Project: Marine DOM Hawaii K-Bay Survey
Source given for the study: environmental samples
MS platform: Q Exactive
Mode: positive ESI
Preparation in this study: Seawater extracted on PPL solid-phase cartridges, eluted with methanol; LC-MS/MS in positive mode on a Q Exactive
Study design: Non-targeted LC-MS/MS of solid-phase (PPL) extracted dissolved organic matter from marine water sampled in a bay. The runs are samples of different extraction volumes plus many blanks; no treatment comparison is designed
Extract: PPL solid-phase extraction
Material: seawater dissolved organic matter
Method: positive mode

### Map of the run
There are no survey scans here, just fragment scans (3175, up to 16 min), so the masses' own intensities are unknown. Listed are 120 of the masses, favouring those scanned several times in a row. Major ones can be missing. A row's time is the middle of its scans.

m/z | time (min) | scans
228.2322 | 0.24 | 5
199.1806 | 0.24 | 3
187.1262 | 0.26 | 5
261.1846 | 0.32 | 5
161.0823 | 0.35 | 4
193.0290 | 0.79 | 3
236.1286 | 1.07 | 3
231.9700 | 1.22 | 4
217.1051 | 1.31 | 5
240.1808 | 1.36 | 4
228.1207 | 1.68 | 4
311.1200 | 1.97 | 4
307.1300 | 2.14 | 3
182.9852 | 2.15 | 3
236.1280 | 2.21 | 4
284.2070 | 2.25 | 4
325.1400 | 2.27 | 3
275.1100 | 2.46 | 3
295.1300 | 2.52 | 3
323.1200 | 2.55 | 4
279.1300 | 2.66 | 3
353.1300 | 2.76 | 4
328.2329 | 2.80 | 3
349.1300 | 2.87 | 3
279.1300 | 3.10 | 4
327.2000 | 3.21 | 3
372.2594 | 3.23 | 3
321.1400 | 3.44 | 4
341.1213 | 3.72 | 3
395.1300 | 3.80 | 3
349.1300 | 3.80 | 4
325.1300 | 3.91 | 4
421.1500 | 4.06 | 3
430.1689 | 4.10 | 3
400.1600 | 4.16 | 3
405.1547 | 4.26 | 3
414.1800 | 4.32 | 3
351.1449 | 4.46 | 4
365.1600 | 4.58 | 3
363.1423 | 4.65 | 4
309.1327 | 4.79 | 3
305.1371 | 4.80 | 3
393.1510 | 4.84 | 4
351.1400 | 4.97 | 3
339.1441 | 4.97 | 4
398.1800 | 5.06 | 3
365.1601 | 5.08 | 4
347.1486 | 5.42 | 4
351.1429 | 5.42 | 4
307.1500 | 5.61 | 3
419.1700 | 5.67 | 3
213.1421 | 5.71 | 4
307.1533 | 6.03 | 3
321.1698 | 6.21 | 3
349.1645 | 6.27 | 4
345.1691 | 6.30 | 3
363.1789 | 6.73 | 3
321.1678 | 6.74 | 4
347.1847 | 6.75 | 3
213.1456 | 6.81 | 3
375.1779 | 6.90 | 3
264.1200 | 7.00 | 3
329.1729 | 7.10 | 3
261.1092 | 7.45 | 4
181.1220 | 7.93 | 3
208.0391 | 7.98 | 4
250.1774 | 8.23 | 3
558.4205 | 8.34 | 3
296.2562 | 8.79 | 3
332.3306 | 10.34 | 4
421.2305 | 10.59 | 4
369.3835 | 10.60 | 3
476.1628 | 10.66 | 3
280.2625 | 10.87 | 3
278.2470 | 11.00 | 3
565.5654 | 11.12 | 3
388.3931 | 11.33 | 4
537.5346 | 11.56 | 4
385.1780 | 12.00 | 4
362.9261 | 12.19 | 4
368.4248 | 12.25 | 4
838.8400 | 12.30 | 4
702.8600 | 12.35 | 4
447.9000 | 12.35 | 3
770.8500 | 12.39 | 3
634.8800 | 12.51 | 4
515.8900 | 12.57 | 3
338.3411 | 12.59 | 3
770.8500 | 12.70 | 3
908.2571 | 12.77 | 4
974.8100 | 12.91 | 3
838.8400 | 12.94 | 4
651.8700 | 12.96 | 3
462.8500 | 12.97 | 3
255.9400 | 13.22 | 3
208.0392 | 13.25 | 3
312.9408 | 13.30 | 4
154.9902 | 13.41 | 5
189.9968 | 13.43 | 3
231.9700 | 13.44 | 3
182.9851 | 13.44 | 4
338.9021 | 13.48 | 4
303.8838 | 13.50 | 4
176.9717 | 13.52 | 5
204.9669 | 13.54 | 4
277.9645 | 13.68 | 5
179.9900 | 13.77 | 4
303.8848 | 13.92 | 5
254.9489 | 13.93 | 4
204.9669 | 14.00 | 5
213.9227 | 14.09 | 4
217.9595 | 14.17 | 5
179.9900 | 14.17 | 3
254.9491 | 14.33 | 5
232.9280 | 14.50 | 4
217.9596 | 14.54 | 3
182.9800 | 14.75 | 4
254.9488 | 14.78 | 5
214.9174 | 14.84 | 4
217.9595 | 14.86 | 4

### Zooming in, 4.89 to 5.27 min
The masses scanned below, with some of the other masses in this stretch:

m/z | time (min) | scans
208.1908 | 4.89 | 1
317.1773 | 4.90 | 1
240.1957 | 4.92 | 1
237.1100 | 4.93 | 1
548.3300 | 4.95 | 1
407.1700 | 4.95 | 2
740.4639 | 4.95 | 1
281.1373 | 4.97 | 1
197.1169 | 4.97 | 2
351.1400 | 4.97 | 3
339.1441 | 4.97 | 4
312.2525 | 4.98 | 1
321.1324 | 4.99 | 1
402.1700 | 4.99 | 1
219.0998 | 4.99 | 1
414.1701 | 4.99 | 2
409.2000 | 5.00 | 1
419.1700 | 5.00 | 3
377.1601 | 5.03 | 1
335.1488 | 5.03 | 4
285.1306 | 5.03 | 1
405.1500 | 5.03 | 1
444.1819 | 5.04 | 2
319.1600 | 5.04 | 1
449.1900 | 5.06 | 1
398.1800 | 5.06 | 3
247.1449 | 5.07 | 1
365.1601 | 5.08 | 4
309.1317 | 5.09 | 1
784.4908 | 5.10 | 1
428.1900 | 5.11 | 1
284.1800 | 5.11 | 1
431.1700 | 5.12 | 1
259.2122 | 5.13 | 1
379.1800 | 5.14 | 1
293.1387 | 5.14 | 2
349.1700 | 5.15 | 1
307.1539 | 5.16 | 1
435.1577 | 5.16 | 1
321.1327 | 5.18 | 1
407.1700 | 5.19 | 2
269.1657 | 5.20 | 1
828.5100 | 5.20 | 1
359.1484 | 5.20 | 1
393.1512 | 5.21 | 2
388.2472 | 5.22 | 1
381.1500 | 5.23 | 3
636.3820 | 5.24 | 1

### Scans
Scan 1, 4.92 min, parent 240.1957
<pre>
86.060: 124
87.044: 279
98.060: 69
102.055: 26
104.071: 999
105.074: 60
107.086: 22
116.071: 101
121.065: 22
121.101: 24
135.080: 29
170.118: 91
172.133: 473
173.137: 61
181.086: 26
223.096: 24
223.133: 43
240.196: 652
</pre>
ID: C14H26NO2+; most likely C14H25NO2 as [M+H]+. No structure assigned. (p = 0.91).
Chance of each structure for C14H25NO2 [M+H]+:
- CC(C)=CCN(CC=C(C)C)CCCC(=O)O (in silico) (0.11)
- not listed (0.89)
Peak formulas, by exact mass:
- 86.060 C4H8NO+
- 87.044 C4H7O2+
- 98.060 C5H8NO+
- 104.071 C4H10NO2+
- 116.071 C5H10NO2+
- 170.118 C9H16NO2+
- 172.133 C9H18NO2+
- 240.196 precursor

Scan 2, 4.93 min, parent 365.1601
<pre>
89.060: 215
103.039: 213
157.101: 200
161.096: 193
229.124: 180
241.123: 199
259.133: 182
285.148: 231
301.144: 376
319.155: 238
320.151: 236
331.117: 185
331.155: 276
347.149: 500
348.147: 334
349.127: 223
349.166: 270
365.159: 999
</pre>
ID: C19H25O7+; most likely C19H24O7 as [M+H]+. No structure assigned. (p = 0.84).
Peak formulas, by exact mass:
- 89.060 C4H9O2+
- 103.039 C4H7O3+
- 157.101 C12H13+
- 161.096 C11H13O+
- 229.124 C15H17O2+
- 241.123 C16H17O2+
- 259.133 C16H19O3+
- 285.148 C18H21O3+
- 301.144 C18H21O4+
- 319.155 C18H23O5+
- 331.117 C18H19O6+
- 347.149 C19H23O6+
- 349.127 C18H21O7+
- 365.159 precursor

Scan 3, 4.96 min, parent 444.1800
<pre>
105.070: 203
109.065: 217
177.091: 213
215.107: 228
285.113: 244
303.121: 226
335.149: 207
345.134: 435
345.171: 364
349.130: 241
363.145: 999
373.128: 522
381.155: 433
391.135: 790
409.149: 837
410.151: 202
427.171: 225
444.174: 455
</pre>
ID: Tentative composition C27H26NO5+. (p = 0.60).
Peak formulas, by exact mass:
- 105.070 C8H9+
- 109.065 C7H9O+
- 177.091 C11H13O2+
- 215.107 C14H15O2+
- 285.113 C17H17O4+
- 303.121 C17H19O5+
- 345.134 C22H19NO3+•
- 345.171 C23H23NO2+•
- 349.130 C21H19NO4+•
- 363.145 C22H21NO4+•
- 381.155 C22H23NO5+•
- 391.135 C27H19O3+

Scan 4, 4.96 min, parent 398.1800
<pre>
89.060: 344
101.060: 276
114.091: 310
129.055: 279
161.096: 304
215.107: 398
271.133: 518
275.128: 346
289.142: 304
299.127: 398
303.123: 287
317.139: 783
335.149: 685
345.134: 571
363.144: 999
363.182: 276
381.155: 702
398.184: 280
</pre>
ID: Composition C19H28NO8+; not identified further. (p = 0.99).
Peak formulas, by exact mass:
- 89.060 C4H9O2+
- 101.060 C5H9O2+
- 129.055 C6H9O3+
- 161.096 C11H13O+
- 215.107 C14H15O2+
- 271.133 C17H19O3+
- 275.128 C16H19O4+
- 289.142 C17H21O4+
- 299.127 C18H19O4+
- 303.123 C17H19O5+
- 317.139 C18H21O5+
- 335.149 C18H23O6+
- 345.134 C19H21O6+
- 363.144 C19H23O7+
- 381.155 C19H25O8+
- 398.184 precursor

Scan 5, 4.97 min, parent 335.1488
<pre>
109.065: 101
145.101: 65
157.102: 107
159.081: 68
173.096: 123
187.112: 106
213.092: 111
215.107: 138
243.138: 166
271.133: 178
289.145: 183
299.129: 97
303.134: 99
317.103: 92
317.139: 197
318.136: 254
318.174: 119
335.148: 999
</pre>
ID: Composition C18H23O6+; not identified further. (p = 0.99).
Peak formulas, by exact mass:
- 109.065 C7H9O+
- 145.101 C11H13+
- 157.102 C12H13+
- 159.081 C11H11O+
- 173.096 C12H13O+
- 187.112 C13H15O+
- 213.092 C14H13O2+
- 215.107 C14H15O2+
- 243.138 C16H19O2+
- 271.133 C17H19O3+
- 289.145 C17H21O4+
- 299.129 C18H19O4+
- 317.139 C18H21O5+
- 335.148 precursor

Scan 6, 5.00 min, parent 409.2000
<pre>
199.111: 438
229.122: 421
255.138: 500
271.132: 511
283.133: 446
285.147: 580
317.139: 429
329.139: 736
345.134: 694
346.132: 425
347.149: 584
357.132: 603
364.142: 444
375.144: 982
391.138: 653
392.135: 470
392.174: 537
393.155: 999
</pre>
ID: Mass differences fit NH3 to 392.174, C2H7N to 364.142. Formula: undetermined. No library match.

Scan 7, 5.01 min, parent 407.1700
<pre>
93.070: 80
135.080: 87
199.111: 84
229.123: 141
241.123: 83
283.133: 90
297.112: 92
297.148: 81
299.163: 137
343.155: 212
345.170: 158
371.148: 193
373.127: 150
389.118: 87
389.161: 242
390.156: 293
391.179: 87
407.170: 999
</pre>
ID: Composition C21H27O8+; not identified further. (p = 0.90).
Peak formulas, by exact mass:
- 93.070 C7H9+
- 135.080 C9H11O+
- 199.111 C14H15O+
- 229.123 C15H17O2+
- 241.123 C16H17O2+
- 283.133 C18H19O3+
- 297.112 C18H17O4+
- 297.148 C19H21O3+
- 299.163 C19H23O3+
- 343.155 C20H23O5+
- 345.170 C20H25O5+
- 371.148 C21H23O6+
- 373.127 C20H21O7+
- 389.161 C21H25O7+
- 407.170 precursor

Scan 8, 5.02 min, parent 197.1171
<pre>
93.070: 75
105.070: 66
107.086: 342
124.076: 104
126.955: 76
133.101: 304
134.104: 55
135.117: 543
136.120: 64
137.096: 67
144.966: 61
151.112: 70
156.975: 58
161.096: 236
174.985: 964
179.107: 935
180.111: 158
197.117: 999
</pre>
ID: Composition C11H17O3+; not identified further. (p = 1.00).
Peak formulas, by exact mass:
- 93.070 C7H9+
- 105.070 C8H9+
- 107.086 C8H11+
- 133.101 C10H13+
- 135.117 C10H15+
- 137.096 C9H13O+
- 151.112 C10H15O+
- 161.096 C11H13O+
- 179.107 C11H15O2+
- 197.117 precursor

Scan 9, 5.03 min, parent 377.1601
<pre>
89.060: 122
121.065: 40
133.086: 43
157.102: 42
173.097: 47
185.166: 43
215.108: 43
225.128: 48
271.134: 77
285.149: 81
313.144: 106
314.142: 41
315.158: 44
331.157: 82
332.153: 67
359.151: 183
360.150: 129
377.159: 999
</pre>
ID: Mass differences fit H2O to 359.151, CH2O2 to 331.157, CH2O2 + H2O to 313.144, C6H10O5 to 215.108. By mass alone: 157.102 C12H13+, 133.086 C6H13O3+, 121.065 C8H9O+, 89.060 C4H9O2+. Possible markers: 133.086 (polyethylene glycol unit), 89.060 (polyethylene glycol unit). Formula: undetermined. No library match.

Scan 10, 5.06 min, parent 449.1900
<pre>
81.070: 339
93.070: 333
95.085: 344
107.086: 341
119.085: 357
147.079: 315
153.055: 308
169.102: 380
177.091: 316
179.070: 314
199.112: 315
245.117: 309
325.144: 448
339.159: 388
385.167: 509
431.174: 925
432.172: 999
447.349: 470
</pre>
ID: By mass alone: 169.102 C13H13+, 119.085 C9H11+, 107.086 C8H11+, 95.085 C7H11+, 93.070 C7H9+, 81.070 C6H9+. Formula: undetermined. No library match.

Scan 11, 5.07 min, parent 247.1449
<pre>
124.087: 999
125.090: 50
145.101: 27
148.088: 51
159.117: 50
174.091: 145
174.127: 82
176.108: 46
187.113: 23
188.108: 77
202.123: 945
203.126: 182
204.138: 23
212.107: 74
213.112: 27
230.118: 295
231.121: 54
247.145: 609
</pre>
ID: Tentative composition C14H19N2O2+. This scan alone may not settle the call. (p = 0.86).
Peak formulas, by exact mass:
- 159.117 C12H15+
- 174.091 C11H12NO+
- 174.127 C12H16N+
- 176.108 C11H14NO+
- 188.108 C12H14NO+
- 202.123 C13H16NO+
- 212.107 C14H14NO+
- 230.118 C14H16NO2+
- 247.145 precursor

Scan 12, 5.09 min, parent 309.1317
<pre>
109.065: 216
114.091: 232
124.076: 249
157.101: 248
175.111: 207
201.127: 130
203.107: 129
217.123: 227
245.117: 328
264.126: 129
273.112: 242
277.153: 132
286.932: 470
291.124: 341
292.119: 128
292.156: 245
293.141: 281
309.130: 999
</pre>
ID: Mass differences fit 2 H2O to 273.112, CH2O2 + H2O to 245.117. By mass alone: 157.101 C12H13+. Formula: undetermined. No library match.

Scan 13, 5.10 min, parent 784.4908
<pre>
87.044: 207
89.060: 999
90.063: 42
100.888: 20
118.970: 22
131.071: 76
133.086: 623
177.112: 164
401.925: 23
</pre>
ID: Likely HO-PEG17-OH, OCCOCCOCCOCCOCCOCCOCCOCCOCCOCCOCCOCCOCCOCCOCCOCCOCCO (C34H70O18, [M+NH4]+). (p = 0.87).
Chance of each structure for C34H70O18 [M+NH4]+:
- HO-PEG17-OH, OCCOCCOCCOCCOCCOCCOCCOCCOCCOCCOCCOCCOCCOCCOCCOCCOCCO (0.87)
- not listed (0.13)
Peak formulas, by exact mass:
- 87.044 C4H7O2+
- 89.060 C4H9O2+ from *CCOCCO
- 131.071 C6H11O3+
- 133.086 C6H13O3+ from *CCOCCOCCO
- 177.112 C8H17O4+ from *CCOCCOCCOCCO

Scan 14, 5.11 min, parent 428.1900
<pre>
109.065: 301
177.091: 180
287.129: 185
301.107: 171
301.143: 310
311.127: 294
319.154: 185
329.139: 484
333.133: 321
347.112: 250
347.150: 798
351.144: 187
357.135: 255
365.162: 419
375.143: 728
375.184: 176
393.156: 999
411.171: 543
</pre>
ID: C20H30NO9+; most likely C20H26O9 as [M+NH4]+. No structure assigned. (p = 0.91).
Peak formulas, by exact mass:
- 109.065 C7H9O+
- 177.091 C11H13O2+
- 287.129 C17H19O4+
- 301.107 C17H17O5+
- 301.143 C18H21O4+
- 311.127 C19H19O4+
- 319.154 C18H23O5+
- 329.139 C19H21O5+
- 333.133 C18H21O6+
- 347.112 C18H19O7+
- 347.150 C19H23O6+
- 351.144 C18H23O7+
- 357.135 C20H21O6+
- 365.162 C19H25O7+
- 375.143 C20H23O7+
- 393.156 C20H25O8+

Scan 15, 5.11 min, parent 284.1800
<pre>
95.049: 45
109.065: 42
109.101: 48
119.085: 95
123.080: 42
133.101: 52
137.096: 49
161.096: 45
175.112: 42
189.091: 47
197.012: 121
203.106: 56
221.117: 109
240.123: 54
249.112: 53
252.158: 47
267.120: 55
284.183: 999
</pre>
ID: By mass alone: 133.101 C10H13+, 119.085 C9H11+, 109.101 C8H13+, 95.049 C6H7O+. Formula: undetermined. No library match.

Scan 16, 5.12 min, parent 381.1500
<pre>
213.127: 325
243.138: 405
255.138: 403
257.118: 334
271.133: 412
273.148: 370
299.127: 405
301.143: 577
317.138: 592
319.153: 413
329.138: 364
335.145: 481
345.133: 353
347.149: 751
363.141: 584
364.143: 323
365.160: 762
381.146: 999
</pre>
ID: Mass differences fit H2O to 363.141, CH2O2 to 335.145. Formula: undetermined. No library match.

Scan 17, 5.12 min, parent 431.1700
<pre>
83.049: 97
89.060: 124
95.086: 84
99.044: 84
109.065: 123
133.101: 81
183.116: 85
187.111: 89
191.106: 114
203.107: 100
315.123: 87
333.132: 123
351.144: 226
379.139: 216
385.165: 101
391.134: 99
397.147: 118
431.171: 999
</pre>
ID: Tentative composition C23H27O8+. (p = 0.88).
Peak formulas, by exact mass:
- 83.049 C5H7O+
- 89.060 C4H9O2+
- 95.086 C7H11+
- 99.044 C5H7O2+
- 109.065 C7H9O+
- 133.101 C10H13+
- 183.116 C14H15+
- 187.111 C13H15O+
- 191.106 C12H15O2+
- 203.107 C13H15O2+
- 315.123 C18H19O5+
- 333.132 C18H21O6+
- 351.144 C18H23O7+
- 379.139 C19H23O8+
- 385.165 C22H25O6+
- 431.171 precursor

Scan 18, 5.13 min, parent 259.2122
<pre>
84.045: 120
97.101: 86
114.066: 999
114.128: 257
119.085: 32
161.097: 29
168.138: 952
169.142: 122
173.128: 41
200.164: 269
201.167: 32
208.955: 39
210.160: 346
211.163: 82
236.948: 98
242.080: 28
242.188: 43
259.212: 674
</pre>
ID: C12H27N4O2+; most likely C12H26N4O2 as [M+H]+. No structure assigned. (p = 0.84).
Peak formulas, by exact mass:
- 84.045 C4H6NO+
- 97.101 C7H13+
- 114.066 C4H8N3O+
- 114.128 C7H16N+
- 168.138 C10H18NO+
- 173.128 C8H17N2O2+
- 200.164 C11H22NO2+
- 210.160 C11H20N3O+
- 242.188 C12H24N3O2+
- 259.212 precursor

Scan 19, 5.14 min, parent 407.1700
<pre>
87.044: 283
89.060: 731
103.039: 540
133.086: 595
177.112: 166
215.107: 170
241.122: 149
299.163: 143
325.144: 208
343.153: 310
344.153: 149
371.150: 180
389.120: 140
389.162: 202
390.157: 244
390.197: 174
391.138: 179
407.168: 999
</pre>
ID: C21H27O8+; most likely C21H26O8 as [M+H]+. No structure assigned. (p = 0.79).
Peak formulas, by exact mass:
- 87.044 C4H7O2+
- 89.060 C4H9O2+
- 103.039 C4H7O3+
- 133.086 C6H13O3+
- 177.112 C8H17O4+
- 215.107 C14H15O2+
- 241.122 C16H17O2+
- 299.163 C19H23O3+
- 325.144 C20H21O4+
- 343.153 C20H23O5+
- 371.150 C21H23O6+
- 389.162 C21H25O7+
- 391.138 C20H23O8+
- 407.168 precursor

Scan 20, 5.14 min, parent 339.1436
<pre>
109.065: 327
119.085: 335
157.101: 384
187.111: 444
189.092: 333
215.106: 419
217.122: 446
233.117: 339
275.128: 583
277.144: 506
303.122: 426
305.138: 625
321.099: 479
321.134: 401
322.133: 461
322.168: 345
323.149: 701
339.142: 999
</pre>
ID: C17H23O7+; most likely C17H22O7 as [M+H]+. No structure assigned. (p = 0.91).
Peak formulas, by exact mass:
- 109.065 C7H9O+
- 119.085 C9H11+
- 157.101 C12H13+
- 187.111 C13H15O+
- 189.092 C12H13O2+
- 215.106 C14H15O2+
- 217.122 C14H17O2+
- 233.117 C14H17O3+
- 275.128 C16H19O4+
- 277.144 C16H21O4+
- 303.122 C17H19O5+
- 321.134 C17H21O6+
- 339.142 precursor

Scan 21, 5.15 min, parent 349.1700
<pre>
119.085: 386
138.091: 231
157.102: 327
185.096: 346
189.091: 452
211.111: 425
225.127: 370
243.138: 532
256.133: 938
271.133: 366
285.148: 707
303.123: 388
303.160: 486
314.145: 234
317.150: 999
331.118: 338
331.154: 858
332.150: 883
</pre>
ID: By mass alone: 157.102 C12H13+, 119.085 C9H11+. Formula: undetermined. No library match.

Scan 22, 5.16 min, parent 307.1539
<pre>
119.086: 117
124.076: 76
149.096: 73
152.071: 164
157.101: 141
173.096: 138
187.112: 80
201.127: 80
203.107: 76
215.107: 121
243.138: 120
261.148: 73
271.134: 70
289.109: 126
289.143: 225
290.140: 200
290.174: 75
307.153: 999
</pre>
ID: Composition C17H23O5+; not identified further. (p = 0.99).
Peak formulas, by exact mass:
- 119.086 C9H11+
- 149.096 C10H13O+
- 157.101 C12H13+
- 173.096 C12H13O+
- 187.112 C13H15O+
- 201.127 C14H17O+
- 203.107 C13H15O2+
- 215.107 C14H15O2+
- 243.138 C16H19O2+
- 261.148 C16H21O3+
- 271.134 C17H19O3+
- 289.143 C17H21O4+
- 307.153 precursor

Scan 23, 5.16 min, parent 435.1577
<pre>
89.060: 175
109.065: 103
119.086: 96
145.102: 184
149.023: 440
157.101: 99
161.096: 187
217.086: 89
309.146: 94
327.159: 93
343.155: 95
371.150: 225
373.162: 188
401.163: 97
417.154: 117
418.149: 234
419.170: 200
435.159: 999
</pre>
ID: By mass alone: 157.101 C12H13+, 145.102 C11H13+, 119.086 C9H11+, 89.060 C4H9O2+. Possible markers: 89.060 (polyethylene glycol unit). Formula: undetermined. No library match.

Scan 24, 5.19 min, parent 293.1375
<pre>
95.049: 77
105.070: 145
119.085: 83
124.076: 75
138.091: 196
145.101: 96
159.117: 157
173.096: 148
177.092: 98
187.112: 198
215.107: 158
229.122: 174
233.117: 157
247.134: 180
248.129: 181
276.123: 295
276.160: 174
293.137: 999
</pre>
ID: Composition C16H21O5+; not identified further. (p = 0.98).
Peak formulas, by exact mass:
- 95.049 C6H7O+
- 105.070 C8H9+
- 119.085 C9H11+
- 145.101 C11H13+
- 159.117 C12H15+
- 173.096 C12H13O+
- 177.092 C11H13O2+
- 187.112 C13H15O+
- 215.107 C14H15O2+
- 229.122 C15H17O2+
- 233.117 C14H17O3+
- 247.134 C15H19O3+
- 293.137 precursor

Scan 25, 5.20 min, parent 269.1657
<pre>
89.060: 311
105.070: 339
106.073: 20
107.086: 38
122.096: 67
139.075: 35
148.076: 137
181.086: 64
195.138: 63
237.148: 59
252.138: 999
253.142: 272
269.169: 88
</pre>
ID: C17H21N2O+; most likely C17H20N2O as [M+H]+. No structure assigned. This scan alone may not settle the call. (p = 0.73).
Chance of each structure for C17H20N2O [M+H]+:
- 2-(2-aminoethyl)-N-(2-phenylethyl)benzamide, NCCc1ccccc1C(=O)NCCc1ccccc1 (0.23)
- 2-[2-(aminomethyl)phenyl]-N-(2-phenylethyl)acetamide, NCc1ccccc1CC(=O)NCCc1ccccc1 (0.03)
- not listed (0.74)
Peak formulas, by exact mass:
- 105.070 C8H9+
- 122.096 C8H12N+
- 148.076 C9H10NO+
- 252.138 C17H18NO+

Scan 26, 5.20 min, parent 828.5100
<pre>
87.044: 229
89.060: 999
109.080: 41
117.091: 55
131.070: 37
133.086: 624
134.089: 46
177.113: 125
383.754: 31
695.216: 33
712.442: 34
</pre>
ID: Tentatively OCCOCCOCCOCCOCCOCCOCCOCCOCCOCCOCCOCCOCCOCCOCCOCCOCCOCCO (C36H74O19, [M+NH4]+). (p = 0.70).
Chance of each structure for C36H74O19 [M+NH4]+:
- OCCOCCOCCOCCOCCOCCOCCOCCOCCOCCOCCOCCOCCOCCOCCOCCOCCOCCO (0.70)
- not listed (0.30)
Peak formulas, by exact mass:
- 87.044 C4H7O2+
- 89.060 C4H9O2+
- 117.091 C6H13O2+
- 133.086 C6H13O3+
- 177.113 C8H17O4+

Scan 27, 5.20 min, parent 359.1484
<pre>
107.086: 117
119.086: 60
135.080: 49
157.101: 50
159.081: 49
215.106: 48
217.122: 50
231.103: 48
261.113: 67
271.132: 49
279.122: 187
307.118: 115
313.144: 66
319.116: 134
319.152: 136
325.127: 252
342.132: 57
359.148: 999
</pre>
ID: Tentative composition C20H23O6+. (p = 0.86).
Peak formulas, by exact mass:
- 107.086 C8H11+
- 119.086 C9H11+
- 135.080 C9H11O+
- 157.101 C12H13+
- 159.081 C11H11O+
- 215.106 C14H15O2+
- 217.122 C14H17O2+
- 231.103 C14H15O3+
- 261.113 C15H17O4+
- 271.132 C17H19O3+
- 279.122 C15H19O5+
- 307.118 C16H19O6+
- 313.144 C19H21O4+
- 319.116 C17H19O6+
- 359.148 precursor

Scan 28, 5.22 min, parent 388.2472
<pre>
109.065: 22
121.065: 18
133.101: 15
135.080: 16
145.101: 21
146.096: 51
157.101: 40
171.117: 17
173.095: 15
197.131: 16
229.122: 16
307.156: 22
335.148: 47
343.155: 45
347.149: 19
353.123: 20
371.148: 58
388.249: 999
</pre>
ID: Tentative composition C23H34NO4+. This scan alone may not settle the call. (p = 0.77).
Chance of each structure for C23H30O4 [M+NH4]+:
- Nestoron, C=C1CC2C3CCC4=CC(=O)CCC4C3CCC2(C)C1(OC(C)=O)C(C)=O (0.11)
- not listed (0.89)
Peak formulas, by exact mass:
- 109.065 C7H9O+
- 121.065 C8H9O+
- 133.101 C10H13+
- 135.080 C9H11O+
- 145.101 C11H13+
- 146.096 C10H12N+
- 157.101 C12H13+
- 171.117 C13H15+
- 173.095 C12H13O+
- 197.131 C15H17+
- 229.122 C15H17O2+
- 388.249 precursor

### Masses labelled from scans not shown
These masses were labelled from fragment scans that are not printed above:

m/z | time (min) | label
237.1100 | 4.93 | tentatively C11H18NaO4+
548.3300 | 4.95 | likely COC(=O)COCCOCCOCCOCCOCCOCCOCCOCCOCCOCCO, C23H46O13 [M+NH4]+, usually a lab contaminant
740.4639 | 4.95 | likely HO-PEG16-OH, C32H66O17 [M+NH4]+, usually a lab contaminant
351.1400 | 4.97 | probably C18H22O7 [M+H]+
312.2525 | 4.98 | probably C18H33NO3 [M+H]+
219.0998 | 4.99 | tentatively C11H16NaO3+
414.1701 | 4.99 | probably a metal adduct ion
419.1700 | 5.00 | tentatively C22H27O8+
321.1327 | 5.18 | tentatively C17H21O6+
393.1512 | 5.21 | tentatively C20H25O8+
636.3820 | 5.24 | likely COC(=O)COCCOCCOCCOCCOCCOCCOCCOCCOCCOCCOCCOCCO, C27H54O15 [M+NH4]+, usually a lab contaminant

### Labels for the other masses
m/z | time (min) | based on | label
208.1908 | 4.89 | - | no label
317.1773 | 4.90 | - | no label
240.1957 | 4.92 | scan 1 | probably C14H25NO2 [M+H]+
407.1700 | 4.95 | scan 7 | C21H27O8+
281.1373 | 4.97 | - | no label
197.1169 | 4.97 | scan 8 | C11H17O3+
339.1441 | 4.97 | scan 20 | probably C17H22O7 [M+H]+
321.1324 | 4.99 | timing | probably [M+H-H2O]+ of the molecule that gives 339.1441 (C17H22O7)
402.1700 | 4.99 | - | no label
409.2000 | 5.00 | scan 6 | no label
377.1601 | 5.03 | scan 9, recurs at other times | no label (perhaps background, or a peak's tail)
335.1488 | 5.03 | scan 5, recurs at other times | C18H23O6+ (perhaps background, or a peak's tail)
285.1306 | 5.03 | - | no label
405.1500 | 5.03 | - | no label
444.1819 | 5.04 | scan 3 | tentatively C27H26NO5+
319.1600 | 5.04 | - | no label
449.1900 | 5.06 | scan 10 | no label
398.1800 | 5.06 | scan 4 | C19H28NO8+
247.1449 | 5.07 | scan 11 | tentatively C14H19N2O2+
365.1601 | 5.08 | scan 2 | probably C19H24O7 [M+H]+
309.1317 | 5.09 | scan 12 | no label
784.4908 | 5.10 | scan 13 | likely HO-PEG17-OH, C34H70O18 [M+NH4]+, usually a lab contaminant
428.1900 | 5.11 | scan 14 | probably C20H26O9 [M+NH4]+
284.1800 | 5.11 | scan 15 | no label
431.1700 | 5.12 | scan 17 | tentatively C23H27O8+
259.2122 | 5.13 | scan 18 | probably C12H26N4O2 [M+H]+
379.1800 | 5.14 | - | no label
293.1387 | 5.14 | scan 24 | C16H21O5+
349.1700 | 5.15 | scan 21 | no label
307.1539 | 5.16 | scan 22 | C17H23O5+
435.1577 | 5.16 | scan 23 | no label
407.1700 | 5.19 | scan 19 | probably C21H26O8 [M+H]+
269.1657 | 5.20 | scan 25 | probably C17H20N2O [M+H]+
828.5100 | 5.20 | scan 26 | tentatively OCCOCCOCCOCCOCCOCCOCCOCCOCCOCCOCCOCCOCCOCCOCCOCCOCCOCCO, C36H74O19 [M+NH4]+, usually a lab contaminant
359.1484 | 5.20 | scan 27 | tentatively C20H23O6+
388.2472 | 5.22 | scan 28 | tentatively C23H34NO4+
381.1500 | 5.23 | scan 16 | no label

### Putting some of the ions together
- At 4.97 min, 2 masses probably come from one molecule, C17H22O7: 339.1441 [M+H]+ and 321.1324 [M+H-H2O]+.